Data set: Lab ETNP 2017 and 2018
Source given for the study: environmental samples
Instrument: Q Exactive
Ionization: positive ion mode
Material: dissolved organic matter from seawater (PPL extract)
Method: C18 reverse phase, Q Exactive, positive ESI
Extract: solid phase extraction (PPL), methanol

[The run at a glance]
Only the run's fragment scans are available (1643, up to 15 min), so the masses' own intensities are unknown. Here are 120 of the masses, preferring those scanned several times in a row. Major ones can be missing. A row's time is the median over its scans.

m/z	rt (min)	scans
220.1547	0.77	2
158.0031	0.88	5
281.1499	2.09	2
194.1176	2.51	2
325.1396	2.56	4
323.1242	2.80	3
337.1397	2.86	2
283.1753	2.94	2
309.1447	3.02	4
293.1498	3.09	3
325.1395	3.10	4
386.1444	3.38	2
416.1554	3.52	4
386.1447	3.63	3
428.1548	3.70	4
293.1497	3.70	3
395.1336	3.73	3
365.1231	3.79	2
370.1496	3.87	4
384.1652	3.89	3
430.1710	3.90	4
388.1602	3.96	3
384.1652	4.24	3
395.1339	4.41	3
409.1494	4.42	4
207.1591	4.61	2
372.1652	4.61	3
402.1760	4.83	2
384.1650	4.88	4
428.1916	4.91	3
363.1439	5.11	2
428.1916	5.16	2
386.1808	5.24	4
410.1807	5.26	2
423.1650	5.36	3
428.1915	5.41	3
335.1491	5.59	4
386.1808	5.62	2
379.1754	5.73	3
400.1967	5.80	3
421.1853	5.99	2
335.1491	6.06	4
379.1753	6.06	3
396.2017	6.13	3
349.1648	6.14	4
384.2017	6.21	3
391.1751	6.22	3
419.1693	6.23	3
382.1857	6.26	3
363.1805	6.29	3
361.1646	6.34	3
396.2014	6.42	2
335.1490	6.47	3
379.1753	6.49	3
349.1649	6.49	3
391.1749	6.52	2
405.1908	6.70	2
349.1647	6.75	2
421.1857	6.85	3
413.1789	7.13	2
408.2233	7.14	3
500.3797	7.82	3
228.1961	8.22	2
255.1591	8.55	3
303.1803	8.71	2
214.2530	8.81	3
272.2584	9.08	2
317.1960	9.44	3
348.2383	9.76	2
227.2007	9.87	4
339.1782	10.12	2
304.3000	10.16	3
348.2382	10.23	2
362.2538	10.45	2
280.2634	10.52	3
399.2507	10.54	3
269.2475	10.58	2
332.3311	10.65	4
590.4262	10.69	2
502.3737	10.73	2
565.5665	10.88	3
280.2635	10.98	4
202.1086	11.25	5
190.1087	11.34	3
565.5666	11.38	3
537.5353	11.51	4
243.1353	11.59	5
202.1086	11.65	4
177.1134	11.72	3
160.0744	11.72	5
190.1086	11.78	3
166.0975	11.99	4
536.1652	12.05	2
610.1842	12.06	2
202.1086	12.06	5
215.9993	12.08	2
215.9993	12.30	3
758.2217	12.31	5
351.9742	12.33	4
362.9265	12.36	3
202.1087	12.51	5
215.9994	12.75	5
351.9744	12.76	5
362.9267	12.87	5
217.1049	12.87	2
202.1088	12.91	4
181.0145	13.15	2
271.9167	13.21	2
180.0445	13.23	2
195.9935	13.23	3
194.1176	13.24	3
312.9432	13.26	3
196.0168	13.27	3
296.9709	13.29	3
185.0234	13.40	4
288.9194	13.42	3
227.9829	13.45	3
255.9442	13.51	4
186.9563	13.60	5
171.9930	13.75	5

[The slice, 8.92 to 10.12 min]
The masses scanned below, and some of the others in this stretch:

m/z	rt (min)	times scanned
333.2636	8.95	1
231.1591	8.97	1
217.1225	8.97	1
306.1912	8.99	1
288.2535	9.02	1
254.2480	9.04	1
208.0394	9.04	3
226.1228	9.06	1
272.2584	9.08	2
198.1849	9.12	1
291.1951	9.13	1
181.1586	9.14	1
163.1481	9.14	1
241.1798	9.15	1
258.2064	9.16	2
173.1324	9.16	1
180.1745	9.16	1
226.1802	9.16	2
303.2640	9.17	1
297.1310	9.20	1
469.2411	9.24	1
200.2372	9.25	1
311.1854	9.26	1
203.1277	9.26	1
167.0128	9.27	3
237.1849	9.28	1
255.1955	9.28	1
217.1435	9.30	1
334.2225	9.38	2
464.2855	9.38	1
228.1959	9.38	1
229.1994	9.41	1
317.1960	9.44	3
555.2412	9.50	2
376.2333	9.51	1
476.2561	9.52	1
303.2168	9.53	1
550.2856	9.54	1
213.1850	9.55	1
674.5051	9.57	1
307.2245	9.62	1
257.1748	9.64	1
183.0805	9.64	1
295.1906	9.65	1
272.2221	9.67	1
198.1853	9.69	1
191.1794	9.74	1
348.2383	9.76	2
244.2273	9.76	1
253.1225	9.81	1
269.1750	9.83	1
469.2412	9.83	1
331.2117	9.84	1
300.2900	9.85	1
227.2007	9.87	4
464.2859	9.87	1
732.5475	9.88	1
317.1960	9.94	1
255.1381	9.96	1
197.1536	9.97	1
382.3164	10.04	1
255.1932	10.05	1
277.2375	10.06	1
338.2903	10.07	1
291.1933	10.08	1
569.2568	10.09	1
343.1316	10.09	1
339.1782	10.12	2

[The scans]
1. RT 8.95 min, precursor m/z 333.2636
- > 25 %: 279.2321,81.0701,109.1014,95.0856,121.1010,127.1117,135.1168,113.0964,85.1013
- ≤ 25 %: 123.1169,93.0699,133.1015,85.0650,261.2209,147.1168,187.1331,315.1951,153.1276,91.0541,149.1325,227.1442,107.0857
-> Composition C18H37O5+; not identified further. (p = 1.00). Likely class: Fatty Acyls.
Assigned peaks:
  m/z 279.2321 C18H31O2+ loss of 3 H2O
  m/z 261.2209 C18H29O+
  m/z 187.1331 C10H19O3+
  m/z 153.1276 C10H17O+
  m/z 149.1325 C11H17+
  m/z 147.1168 C11H15+
  m/z 135.1168 C10H15+
  m/z 133.1015 C10H13+
  m/z 127.1117 C8H15O+
  m/z 123.1169 C9H15+
  m/z 121.1010 C9H13+
  m/z 113.0964 C7H13O+
  m/z 109.1014 C8H13+
  m/z 107.0857 C8H11+
  m/z 95.0856 C7H11+
  m/z 93.0699 C7H9+
  m/z 91.0541 C7H7+
  m/z 85.1013 C6H13+
  m/z 85.0650 C5H9O+
  m/z 81.0701 C6H9+

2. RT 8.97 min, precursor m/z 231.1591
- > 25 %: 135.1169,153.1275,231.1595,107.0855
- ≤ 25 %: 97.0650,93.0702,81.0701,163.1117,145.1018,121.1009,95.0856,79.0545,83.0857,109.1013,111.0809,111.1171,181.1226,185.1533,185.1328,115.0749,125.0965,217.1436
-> Tentatively 11-methoxy-11-oxoundecanoic acid, COC(=O)CCCCCCCCCC(=O)O or a related isomer (C12H22O4, [M+H]+). (p = 0.51).
Assigned peaks:
  m/z 231.1595 C12H23O4+ precursor
  m/z 217.1436 C11H21O4+ loss of CH2
  m/z 185.1533 C11H21O2+ loss of CH2O2
  m/z 181.1226 C11H17O2+
  m/z 163.1117 C11H15O+
  m/z 153.1275 C10H17O+ loss of C2H6O3
  m/z 145.1018 C11H13+
  m/z 135.1169 C10H15+
  m/z 125.0965 C8H13O+
  m/z 121.1009 C9H13+
  m/z 115.0749 C6H11O2+
  m/z 111.1171 C8H15+
  m/z 111.0809 C7H11O+
  m/z 109.1013 C8H13+
  m/z 107.0855 C8H11+
  m/z 97.0650 C6H9O+
  m/z 95.0856 C7H11+
  m/z 93.0702 C7H9+
  m/z 83.0857 C6H11+
  m/z 81.0701 C6H9+
  m/z 79.0545 C6H7+
Candidates for C12H22O4 [M+H]+, with the chance of each:
  11-methoxy-11-oxoundecanoic acid, COC(=O)CCCCCCCCCC(=O)O (0.11)
  Dodecanedioic acid, O=C(O)CCCCCCCCCCC(=O)O (0.11)
  not listed (0.78)

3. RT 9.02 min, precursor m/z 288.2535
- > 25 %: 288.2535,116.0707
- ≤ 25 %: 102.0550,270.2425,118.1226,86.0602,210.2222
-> Tentatively 2-(dodecylamino)-3-hydroxybutanoic acid, CCCCCCCCCCCCNC(C(=O)O)C(C)O or a related isomer (C16H33NO3, [M+H]+). (p = 0.59).
Assigned peaks:
  m/z 288.2535 C16H34NO3+ precursor
  m/z 270.2425 C16H32NO2+ loss of H2O
  m/z 210.2222 C14H28N+ loss of C2H6O3
  m/z 118.1226 C6H16NO+
  m/z 116.0707 C5H10NO2+
  m/z 102.0550 C4H8NO2+
  m/z 86.0602 C4H8NO+

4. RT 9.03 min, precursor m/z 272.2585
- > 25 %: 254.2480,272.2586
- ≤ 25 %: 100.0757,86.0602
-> C16H34NO2+; most likely C16H33NO2 as [M+H]+. No structure assigned. (p = 0.81).
Assigned peaks:
  m/z 272.2586 C16H34NO2+ precursor
  m/z 254.2480 C16H32NO+ loss of H2O
  m/z 100.0757 C5H10NO+
  m/z 86.0602 C4H8NO+
Candidates for C16H33NO2 [M+H]+, with the chance of each:
  CCCCCCCCCCCCN1CCOC(O)C1 (in silico) (0.11)
  not listed (0.89)

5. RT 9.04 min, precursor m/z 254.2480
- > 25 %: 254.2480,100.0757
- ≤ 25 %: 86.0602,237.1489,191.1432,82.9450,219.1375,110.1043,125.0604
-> Comes out with scan 4, and the two masses fit one molecule, C16H33NO2, as [M+H]+ there and [M+H-H2O]+ here. So this ion is probably C16H32NO+.
Assigned peaks:
  m/z 254.2480 C16H32NO+ precursor
  m/z 100.0757 C5H10NO+
  m/z 86.0602 C4H8NO+

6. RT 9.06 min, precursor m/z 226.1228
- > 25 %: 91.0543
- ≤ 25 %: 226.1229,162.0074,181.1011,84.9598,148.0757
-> Tentative composition C15H16NO+. (p = 0.82).
Assigned peaks:
  m/z 226.1229 C15H16NO+ precursor
  m/z 181.1011 C14H13+ loss of CH3NO
  m/z 148.0757 C9H10NO+ loss of C6H6
  m/z 91.0543 C7H7+

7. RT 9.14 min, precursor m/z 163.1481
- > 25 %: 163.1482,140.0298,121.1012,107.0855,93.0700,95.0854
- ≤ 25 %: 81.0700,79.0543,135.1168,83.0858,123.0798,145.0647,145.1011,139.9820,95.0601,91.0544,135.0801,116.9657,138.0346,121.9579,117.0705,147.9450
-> Composition C12H19+; not identified further. (p = 1.00).
Assigned peaks:
  m/z 163.1482 C12H19+ precursor
  m/z 135.1168 C10H15+ loss of C2H4
  m/z 121.1012 C9H13+ loss of C3H6
  m/z 107.0855 C8H11+ loss of C4H8
  m/z 95.0854 C7H11+ loss of C5H8
  m/z 93.0700 C7H9+ loss of C5H10
  m/z 91.0544 C7H7+ loss of C5H12
  m/z 83.0858 C6H11+ loss of C6H8
  m/z 81.0700 C6H9+ loss of C6H10
  m/z 79.0543 C6H7+ loss of C6H12

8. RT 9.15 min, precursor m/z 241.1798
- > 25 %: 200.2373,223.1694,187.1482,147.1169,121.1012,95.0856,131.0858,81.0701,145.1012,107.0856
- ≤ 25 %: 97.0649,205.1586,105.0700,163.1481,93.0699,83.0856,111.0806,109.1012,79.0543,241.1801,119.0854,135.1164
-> Composition C14H25O3+; not identified further. (p = 0.98).
Assigned peaks:
  m/z 241.1801 C14H25O3+ precursor
  m/z 223.1694 C14H23O2+ loss of H2O
  m/z 205.1586 C14H21O+ loss of 2 H2O
  m/z 187.1482 C14H19+ loss of 3 H2O
  m/z 163.1481 C12H19+ loss of C2H6O3
  m/z 147.1169 C11H15+
  m/z 145.1012 C11H13+
  m/z 135.1164 C10H15+
  m/z 131.0858 C10H11+
  m/z 121.1012 C9H13+
  m/z 119.0854 C9H11+
  m/z 111.0806 C7H11O+
  m/z 109.1012 C8H13+
  m/z 107.0856 C8H11+
  m/z 105.0700 C8H9+
  m/z 97.0649 C6H9O+
  m/z 95.0856 C7H11+
  m/z 93.0699 C7H9+
  m/z 83.0856 C6H11+
  m/z 81.0701 C6H9+
  m/z 79.0543 C6H7+

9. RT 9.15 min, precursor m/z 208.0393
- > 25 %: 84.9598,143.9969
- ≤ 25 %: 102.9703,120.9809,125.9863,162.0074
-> Reads as calcium adduct ion (CaC7H10N3O2+). (p = 0.80)

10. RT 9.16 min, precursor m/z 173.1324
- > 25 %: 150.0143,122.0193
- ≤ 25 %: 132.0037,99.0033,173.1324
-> Composition C13H17+; not identified further. A better scan would help confirm this. Much of the strong signal is not assigned to this ion.

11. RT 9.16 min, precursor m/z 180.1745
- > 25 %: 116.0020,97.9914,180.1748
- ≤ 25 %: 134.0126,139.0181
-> Composition C12H22N+; not identified further. A better scan would help confirm this. Much of the strong signal is not assigned to this ion.

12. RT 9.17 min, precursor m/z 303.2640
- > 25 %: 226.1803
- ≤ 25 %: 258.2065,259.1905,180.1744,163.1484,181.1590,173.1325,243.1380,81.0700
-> Tentative composition C16H35N2O3+. (p = 0.60).
Assigned peaks:
  m/z 258.2065 C14H28NO3+ loss of C2H7N
  m/z 226.1803 C13H24NO2+
  m/z 163.1484 C12H19+
  m/z 81.0700 C6H9+

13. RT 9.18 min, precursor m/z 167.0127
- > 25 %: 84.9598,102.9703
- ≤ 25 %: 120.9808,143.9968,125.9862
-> Reads as inorganic or metal-containing ion. (p = 0.80)

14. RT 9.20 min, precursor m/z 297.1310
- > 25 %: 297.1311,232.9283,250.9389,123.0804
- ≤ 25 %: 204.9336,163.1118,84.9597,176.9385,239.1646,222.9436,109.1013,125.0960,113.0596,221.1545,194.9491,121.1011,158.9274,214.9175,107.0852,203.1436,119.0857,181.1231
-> Composition C13H22NaO6+; not identified further. Another ion of the same compound would help confirm this. Much of the strong signal is not assigned to this ion.

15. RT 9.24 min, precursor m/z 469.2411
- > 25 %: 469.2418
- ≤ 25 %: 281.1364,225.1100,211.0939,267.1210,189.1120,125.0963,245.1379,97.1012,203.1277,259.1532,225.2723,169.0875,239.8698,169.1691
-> Tentative composition C22H38NaO9+.
Assigned peaks:
  m/z 469.2418 C22H38NaO9+ precursor
  m/z 281.1364 C13H22NaO5+
  m/z 267.1210 C12H20NaO5+
  m/z 245.1379 C12H21O5+
  m/z 225.1100 C10H18NaO4+
  m/z 211.0939 C9H16NaO4+
  m/z 203.1277 C10H19O4+
  m/z 189.1120 C9H17O4+
  m/z 125.0963 C8H13O+
  m/z 97.1012 C7H13+

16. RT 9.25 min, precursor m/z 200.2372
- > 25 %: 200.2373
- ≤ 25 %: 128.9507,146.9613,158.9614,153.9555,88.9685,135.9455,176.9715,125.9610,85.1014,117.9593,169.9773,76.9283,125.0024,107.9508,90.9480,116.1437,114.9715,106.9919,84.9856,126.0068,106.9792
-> Tentative composition C13H30N+. The call may need more than this one scan.

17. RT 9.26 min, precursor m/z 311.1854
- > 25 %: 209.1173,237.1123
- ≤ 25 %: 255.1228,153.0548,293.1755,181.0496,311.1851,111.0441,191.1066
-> C17H27O5+; most likely C17H26O5 as [M+H]+. No structure assigned. (p = 0.83).
Assigned peaks:
  m/z 311.1851 C17H27O5+ precursor
  m/z 293.1755 C17H25O4+ loss of H2O
  m/z 255.1228 C13H19O5+ loss of C4H8
  m/z 237.1123 C13H17O4+ loss of C4H10O
  m/z 209.1173 C12H17O3+
  m/z 191.1066 C12H15O2+
  m/z 181.0496 C9H9O4+
  m/z 153.0548 C8H9O3+
  m/z 111.0441 C6H7O2+

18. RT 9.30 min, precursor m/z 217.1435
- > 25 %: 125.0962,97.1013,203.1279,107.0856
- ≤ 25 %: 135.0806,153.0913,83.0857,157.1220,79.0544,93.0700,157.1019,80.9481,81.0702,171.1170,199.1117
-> Likely Dimethyl azelate, COC(=O)CCCCCCCC(=O)OC (C11H20O4, [M+H]+). (p = 0.71). Likely class: Fatty Acyls.
Assigned peaks:
  m/z 203.1279 C10H19O4+ loss of CH2
  m/z 157.1220 C9H17O2+ loss of C2H4O2
  m/z 153.0913 C9H13O2+
  m/z 135.0806 C9H11O+
  m/z 125.0962 C8H13O+ loss of C3H8O3
  m/z 107.0856 C8H11+
  m/z 97.1013 C7H13+
  m/z 93.0700 C7H9+
  m/z 83.0857 C6H11+
  m/z 81.0702 C6H9+
  m/z 79.0544 C6H7+
Candidates for C11H20O4 [M+H]+, with the chance of each:
  Dimethyl azelate, COC(=O)CCCCCCCC(=O)OC (0.71)
  10-Methoxy-10-oxodecanoic acid, COC(=O)CCCCCCCCC(=O)O (0.04)
  not listed (0.25)

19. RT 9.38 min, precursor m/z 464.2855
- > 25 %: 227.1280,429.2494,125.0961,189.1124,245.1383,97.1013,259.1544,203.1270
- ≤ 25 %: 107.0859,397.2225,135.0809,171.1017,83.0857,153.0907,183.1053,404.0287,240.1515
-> C22H42NO9+; most likely C22H38O9 as [M+NH4]+. No structure assigned. (p = 1.00).
Assigned peaks:
  m/z 429.2494 C22H37O8+ loss of H2O + NH3
  m/z 397.2225 C21H33O7+
  m/z 259.1544 C13H23O5+
  m/z 245.1383 C12H21O5+
  m/z 227.1280 C12H19O4+
  m/z 203.1270 C10H19O4+
  m/z 189.1124 C9H17O4+
  m/z 171.1017 C9H15O3+
  m/z 153.0907 C9H13O2+
  m/z 135.0809 C9H11O+
  m/z 125.0961 C8H13O+
  m/z 107.0859 C8H11+
  m/z 97.1013 C7H13+
  m/z 83.0857 C6H11+
Candidates for C22H38O9 [M+NH4]+, with the chance of each:
  COC(=O)CCCCCCCC(=O)OCC(O)COC(=O)CCCCCCCC(=O)O (in silico) (0.05)
  COC(=O)CCCCCCCC(=O)OC(CO)COC(=O)CCCCCCCC(=O)O (in silico) (0.04)
  COC(=O)CCCCCCCC(=O)OCC(CO)OC(=O)CCCCCCCC(=O)O (in silico) (0.04)
  not listed (0.87)

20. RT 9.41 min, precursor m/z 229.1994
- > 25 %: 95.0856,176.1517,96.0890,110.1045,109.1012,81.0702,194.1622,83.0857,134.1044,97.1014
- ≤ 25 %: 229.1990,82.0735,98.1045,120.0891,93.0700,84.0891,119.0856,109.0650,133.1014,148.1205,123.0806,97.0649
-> Composition C13H26NO2+; not identified further. What was isolated is the M+1 isotope of that ion.

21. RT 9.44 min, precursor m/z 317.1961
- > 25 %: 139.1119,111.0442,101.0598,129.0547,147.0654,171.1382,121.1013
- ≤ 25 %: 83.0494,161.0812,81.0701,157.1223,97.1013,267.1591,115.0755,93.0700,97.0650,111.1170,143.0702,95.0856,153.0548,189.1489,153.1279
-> C16H29O6+; most likely C16H28O6 as [M+H]+. No structure assigned. (p = 0.95).
Assigned peaks:
  m/z 267.1591 C15H23O4+
  m/z 189.1489 C10H21O3+
  m/z 171.1382 C10H19O2+
  m/z 161.0812 C7H13O4+
  m/z 157.1223 C9H17O2+
  m/z 153.1279 C10H17O+
  m/z 153.0548 C8H9O3+
  m/z 147.0654 C6H11O4+
  m/z 143.0702 C7H11O3+
  m/z 139.1119 C9H15O+
  m/z 129.0547 C6H9O3+
  m/z 121.1013 C9H13+
  m/z 115.0755 C6H11O2+
  m/z 111.1170 C8H15+
  m/z 111.0442 C6H7O2+
  m/z 101.0598 C5H9O2+
  m/z 97.1013 C7H13+
  m/z 97.0650 C6H9O+
  m/z 95.0856 C7H11+
  m/z 93.0700 C7H9+
  m/z 83.0494 C5H7O+
  m/z 81.0701 C6H9+

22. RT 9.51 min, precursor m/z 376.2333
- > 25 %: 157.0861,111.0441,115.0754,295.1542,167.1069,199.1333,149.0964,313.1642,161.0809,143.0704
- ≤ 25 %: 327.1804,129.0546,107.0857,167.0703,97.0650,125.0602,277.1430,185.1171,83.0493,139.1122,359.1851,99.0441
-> C18H34NO7+; most likely C18H30O7 as [M+NH4]+. No structure assigned. (p = 0.95).
Assigned peaks:
  m/z 327.1804 C17H27O6+
  m/z 313.1642 C16H25O6+
  m/z 295.1542 C16H23O5+
  m/z 277.1430 C16H21O4+
  m/z 199.1333 C11H19O3+
  m/z 185.1171 C10H17O3+
  m/z 167.1069 C10H15O2+
  m/z 167.0703 C9H11O3+
  m/z 161.0809 C7H13O4+
  m/z 157.0861 C8H13O3+
  m/z 149.0964 C10H13O+
  m/z 143.0704 C7H11O3+
  m/z 139.1122 C9H15O+
  m/z 129.0546 C6H9O3+
  m/z 125.0602 C7H9O2+
  m/z 115.0754 C6H11O2+
  m/z 111.0441 C6H7O2+
  m/z 107.0857 C8H11+
  m/z 99.0441 C5H7O2+
  m/z 97.0650 C6H9O+
  m/z 83.0493 C5H7O+

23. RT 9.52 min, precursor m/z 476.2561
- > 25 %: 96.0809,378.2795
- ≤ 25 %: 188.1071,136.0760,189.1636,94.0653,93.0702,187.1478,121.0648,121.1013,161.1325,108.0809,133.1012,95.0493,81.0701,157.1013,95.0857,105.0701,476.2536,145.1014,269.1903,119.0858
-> Precursor loses H3PO4 to 378.2795. Low-mass fragments fit 161.1325 C12H17+, 157.1013 C12H13+, 145.1014 C11H13+, 136.0760 C8H10NO+, 133.1012 C10H13+, 121.1013 C9H13+, 121.0648 C8H9O+, 119.0858 C9H11+, 108.0809 C7H10N+, 105.0701 C8H9+, 96.0809 C6H10N+, 95.0857 C7H11+, 95.0493 C6H7O+, 94.0653 C6H8N+, 93.0702 C7H9+, 81.0701 C6H9+. Ranked ion formulas (unconfirmed): C26H39NO5P+, score 0.33. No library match.

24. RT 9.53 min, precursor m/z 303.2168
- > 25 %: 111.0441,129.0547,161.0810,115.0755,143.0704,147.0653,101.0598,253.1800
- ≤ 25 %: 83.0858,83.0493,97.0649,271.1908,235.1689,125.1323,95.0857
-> C16H31O5+; most likely C16H30O5 as [M+H]+. No structure assigned. (p = 0.98).
Assigned peaks:
  m/z 271.1908 C15H27O4+ loss of CH4O
  m/z 253.1800 C15H25O3+
  m/z 235.1689 C15H23O2+
  m/z 161.0810 C7H13O4+
  m/z 147.0653 C6H11O4+
  m/z 143.0704 C7H11O3+
  m/z 129.0547 C6H9O3+
  m/z 125.1323 C9H17+
  m/z 115.0755 C6H11O2+
  m/z 111.0441 C6H7O2+
  m/z 101.0598 C5H9O2+
  m/z 97.0649 C6H9O+
  m/z 95.0857 C7H11+
  m/z 83.0858 C6H11+
  m/z 83.0493 C5H7O+

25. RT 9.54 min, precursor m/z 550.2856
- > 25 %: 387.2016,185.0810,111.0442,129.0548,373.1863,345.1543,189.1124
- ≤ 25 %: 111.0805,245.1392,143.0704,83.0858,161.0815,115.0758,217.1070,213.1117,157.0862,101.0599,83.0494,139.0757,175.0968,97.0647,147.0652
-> Tentative composition C25H44NO12+.
Assigned peaks:
  m/z 387.2016 C19H31O8+
  m/z 373.1863 C18H29O8+
  m/z 345.1543 C16H25O8+
  m/z 245.1392 C12H21O5+
  m/z 217.1070 C10H17O5+
  m/z 213.1117 C11H17O4+
  m/z 189.1124 C9H17O4+
  m/z 185.0810 C9H13O4+
  m/z 175.0968 C8H15O4+
  m/z 161.0815 C7H13O4+
  m/z 157.0862 C8H13O3+
  m/z 147.0652 C6H11O4+
  m/z 143.0704 C7H11O3+
  m/z 139.0757 C8H11O2+
  m/z 129.0548 C6H9O3+
  m/z 115.0758 C6H11O2+
  m/z 111.0805 C7H11O+
  m/z 111.0442 C6H7O2+
  m/z 101.0599 C5H9O2+
  m/z 97.0647 C6H9O+
  m/z 83.0858 C6H11+
  m/z 83.0494 C5H7O+

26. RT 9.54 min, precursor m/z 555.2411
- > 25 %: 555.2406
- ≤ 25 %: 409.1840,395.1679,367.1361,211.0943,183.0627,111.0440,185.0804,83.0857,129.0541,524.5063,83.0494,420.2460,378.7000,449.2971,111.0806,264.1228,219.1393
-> Tentative composition C25H40NaO12+. (p = 0.51).
Assigned peaks:
  m/z 555.2406 C25H40NaO12+ precursor
  m/z 409.1840 C19H30NaO8+
  m/z 395.1679 C18H28NaO8+
  m/z 367.1361 C16H24NaO8+
  m/z 211.0943 C9H16NaO4+
  m/z 185.0804 C9H13O4+
  m/z 183.0627 C7H12NaO4+
  m/z 129.0541 C6H9O3+
  m/z 111.0806 C7H11O+
  m/z 111.0440 C6H7O2+
  m/z 83.0857 C6H11+
  m/z 83.0494 C5H7O+

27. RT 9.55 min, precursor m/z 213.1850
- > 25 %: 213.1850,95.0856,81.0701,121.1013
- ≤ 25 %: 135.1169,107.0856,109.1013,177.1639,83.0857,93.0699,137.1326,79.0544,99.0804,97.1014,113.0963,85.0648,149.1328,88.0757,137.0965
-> C13H25O2+; most likely C13H24O2 as [M+H]+. No structure assigned. (p = 0.89).
Assigned peaks:
  m/z 213.1850 C13H25O2+ precursor
  m/z 177.1639 C13H21+ loss of 2 H2O
  m/z 149.1328 C11H17+
  m/z 137.1326 C10H17+ loss of C3H8O2
  m/z 135.1169 C10H15+
  m/z 113.0963 C7H13O+
  m/z 109.1013 C8H13+
  m/z 107.0856 C8H11+
  m/z 99.0804 C6H11O+
  m/z 97.1014 C7H13+
  m/z 95.0856 C7H11+
  m/z 93.0699 C7H9+
  m/z 85.0648 C5H9O+
  m/z 83.0857 C6H11+
  m/z 81.0701 C6H9+
  m/z 79.0544 C6H7+

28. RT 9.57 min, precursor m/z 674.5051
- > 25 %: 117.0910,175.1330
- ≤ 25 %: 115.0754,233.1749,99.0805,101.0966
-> Likely PPG (11), CC(O)COC(C)COC(C)COC(C)COC(C)COC(C)COC(C)COC(C)COC(C)COC(C)COC(C)CO (C33H68O12, [M+NH4]+). (p = 0.71). Likely class: Organooxygen compounds.
Assigned peaks:
  m/z 233.1749 C12H25O4+
  m/z 175.1330 C9H19O3+
  m/z 117.0910 C6H13O2+
  m/z 115.0754 C6H11O2+
  m/z 101.0966 C6H13O+
  m/z 99.0805 C6H11O+
Candidates for C33H68O12 [M+NH4]+, with the chance of each:
  PPG (11), CC(O)COC(C)COC(C)COC(C)COC(C)COC(C)COC(C)COC(C)COC(C)COC(C)COC(C)CO (0.71)
  not listed (0.29)

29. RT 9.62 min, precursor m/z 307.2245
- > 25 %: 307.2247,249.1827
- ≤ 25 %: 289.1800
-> C17H32NaO3+; most likely C17H32O3 as [M+Na]+. No structure assigned. (p = 0.71).
Assigned peaks:
  m/z 307.2247 C17H32NaO3+ precursor
  m/z 249.1827 C14H26NaO2+ loss of C3H6O

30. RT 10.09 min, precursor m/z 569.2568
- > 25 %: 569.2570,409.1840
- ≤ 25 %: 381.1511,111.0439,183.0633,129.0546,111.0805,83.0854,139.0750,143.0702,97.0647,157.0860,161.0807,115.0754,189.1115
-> C26H42NaO12+; most likely C26H42O12 as [M+Na]+. No structure assigned. (p = 0.75).
Assigned peaks:
  m/z 569.2570 C26H42NaO12+ precursor
  m/z 409.1840 C19H30NaO8+
  m/z 189.1115 C9H17O4+
  m/z 183.0633 C7H12NaO4+
  m/z 161.0807 C7H13O4+
  m/z 157.0860 C8H13O3+
  m/z 143.0702 C7H11O3+
  m/z 139.0750 C8H11O2+
  m/z 129.0546 C6H9O3+
  m/z 115.0754 C6H11O2+
  m/z 111.0805 C7H11O+
  m/z 111.0439 C6H7O2+
  m/z 97.0647 C6H9O+
  m/z 83.0854 C6H11+

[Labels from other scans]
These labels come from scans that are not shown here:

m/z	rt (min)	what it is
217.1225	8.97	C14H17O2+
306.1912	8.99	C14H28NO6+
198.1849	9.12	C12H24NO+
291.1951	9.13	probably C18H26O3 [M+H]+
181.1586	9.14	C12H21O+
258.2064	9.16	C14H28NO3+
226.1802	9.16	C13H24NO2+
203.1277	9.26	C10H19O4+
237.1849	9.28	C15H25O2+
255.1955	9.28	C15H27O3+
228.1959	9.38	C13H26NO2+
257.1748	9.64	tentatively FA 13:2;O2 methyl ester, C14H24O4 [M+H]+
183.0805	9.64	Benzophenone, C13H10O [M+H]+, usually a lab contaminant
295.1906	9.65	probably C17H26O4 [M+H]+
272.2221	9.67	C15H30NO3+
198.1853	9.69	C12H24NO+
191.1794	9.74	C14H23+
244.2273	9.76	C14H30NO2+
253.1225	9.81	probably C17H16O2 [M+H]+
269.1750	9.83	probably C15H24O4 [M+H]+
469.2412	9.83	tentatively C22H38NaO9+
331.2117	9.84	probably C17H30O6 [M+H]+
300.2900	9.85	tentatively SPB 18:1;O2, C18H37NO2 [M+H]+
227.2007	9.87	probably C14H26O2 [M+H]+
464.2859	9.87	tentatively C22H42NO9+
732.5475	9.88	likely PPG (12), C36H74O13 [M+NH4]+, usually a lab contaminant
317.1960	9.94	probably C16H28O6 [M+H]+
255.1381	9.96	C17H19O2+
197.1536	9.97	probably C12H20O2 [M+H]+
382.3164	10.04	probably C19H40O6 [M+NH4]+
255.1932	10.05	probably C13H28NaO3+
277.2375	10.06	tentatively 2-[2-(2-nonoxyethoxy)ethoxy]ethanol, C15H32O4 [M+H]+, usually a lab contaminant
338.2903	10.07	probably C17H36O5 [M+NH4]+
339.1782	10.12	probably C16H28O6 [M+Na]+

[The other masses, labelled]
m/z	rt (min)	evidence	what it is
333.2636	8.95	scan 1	C18H37O5+
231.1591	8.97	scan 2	tentatively 11-methoxy-11-oxoundecanoic acid or an isomer, C12H22O4 [M+H]+
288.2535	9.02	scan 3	tentatively 2-(dodecylamino)-3-hydroxybutanoic acid or an isomer, C16H33NO3 [M+H]+
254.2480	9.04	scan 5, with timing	probably [M+H-H2O]+ of the molecule that gives 272.2584 (C16H33NO2)
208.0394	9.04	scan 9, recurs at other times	probably a calcium adduct ion (perhaps background, or a peak's tail)
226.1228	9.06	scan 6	tentatively C15H16NO+
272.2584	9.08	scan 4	probably C16H33NO2 [M+H]+
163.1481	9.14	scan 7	C12H19+
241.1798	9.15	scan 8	C14H25O3+
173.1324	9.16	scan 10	probably C13H17+ (the spectrum may be mixed)
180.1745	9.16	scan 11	probably C12H22N+ (the spectrum may be mixed)
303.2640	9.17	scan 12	tentatively C16H35N2O3+
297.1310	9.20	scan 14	probably C13H22NaO6+ (the spectrum may be mixed)
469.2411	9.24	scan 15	tentatively C22H38NaO9+
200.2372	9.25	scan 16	tentatively C13H30N+
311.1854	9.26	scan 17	probably C17H26O5 [M+H]+
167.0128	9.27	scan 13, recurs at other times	probably an inorganic or metal-containing ion (perhaps background, or a peak's tail)
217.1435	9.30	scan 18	likely Dimethyl azelate, C11H20O4 [M+H]+
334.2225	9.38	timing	probably [M+NH4]+ of the molecule that gives 317.1960 (C16H28O6)
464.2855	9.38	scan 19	probably C22H38O9 [M+NH4]+
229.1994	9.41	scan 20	perhaps an isotope peak of C13H26NO2+
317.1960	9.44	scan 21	probably C16H28O6 [M+H]+
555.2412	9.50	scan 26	tentatively C25H40NaO12+
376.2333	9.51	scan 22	probably C18H30O7 [M+NH4]+
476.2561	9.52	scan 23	not assigned
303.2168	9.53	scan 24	probably C16H30O5 [M+H]+
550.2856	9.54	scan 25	tentatively C25H44NO12+
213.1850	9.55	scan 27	probably C13H24O2 [M+H]+
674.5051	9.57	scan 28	likely PPG (11), C33H68O12 [M+NH4]+, usually a lab contaminant
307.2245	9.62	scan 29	probably C17H32O3 [M+Na]+
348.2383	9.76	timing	probably [M+NH4]+ of the molecule that gives 331.2117 (C17H30O6)
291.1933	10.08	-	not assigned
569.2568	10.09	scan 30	probably C26H42O12 [M+Na]+
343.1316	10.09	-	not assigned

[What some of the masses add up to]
- At 9.08 min, 2 masses probably come from one molecule, C16H33NO2: 272.2584 [M+H]+ and 254.2480 [M+H-H2O]+.
- At 9.44 min, 2 masses probably come from one molecule, C16H28O6: 317.1960 [M+H]+ and 334.2225 [M+NH4]+.
- At 9.84 min, 2 masses probably come from one molecule, C17H30O6: 331.2117 [M+H]+ and 348.2383 [M+NH4]+.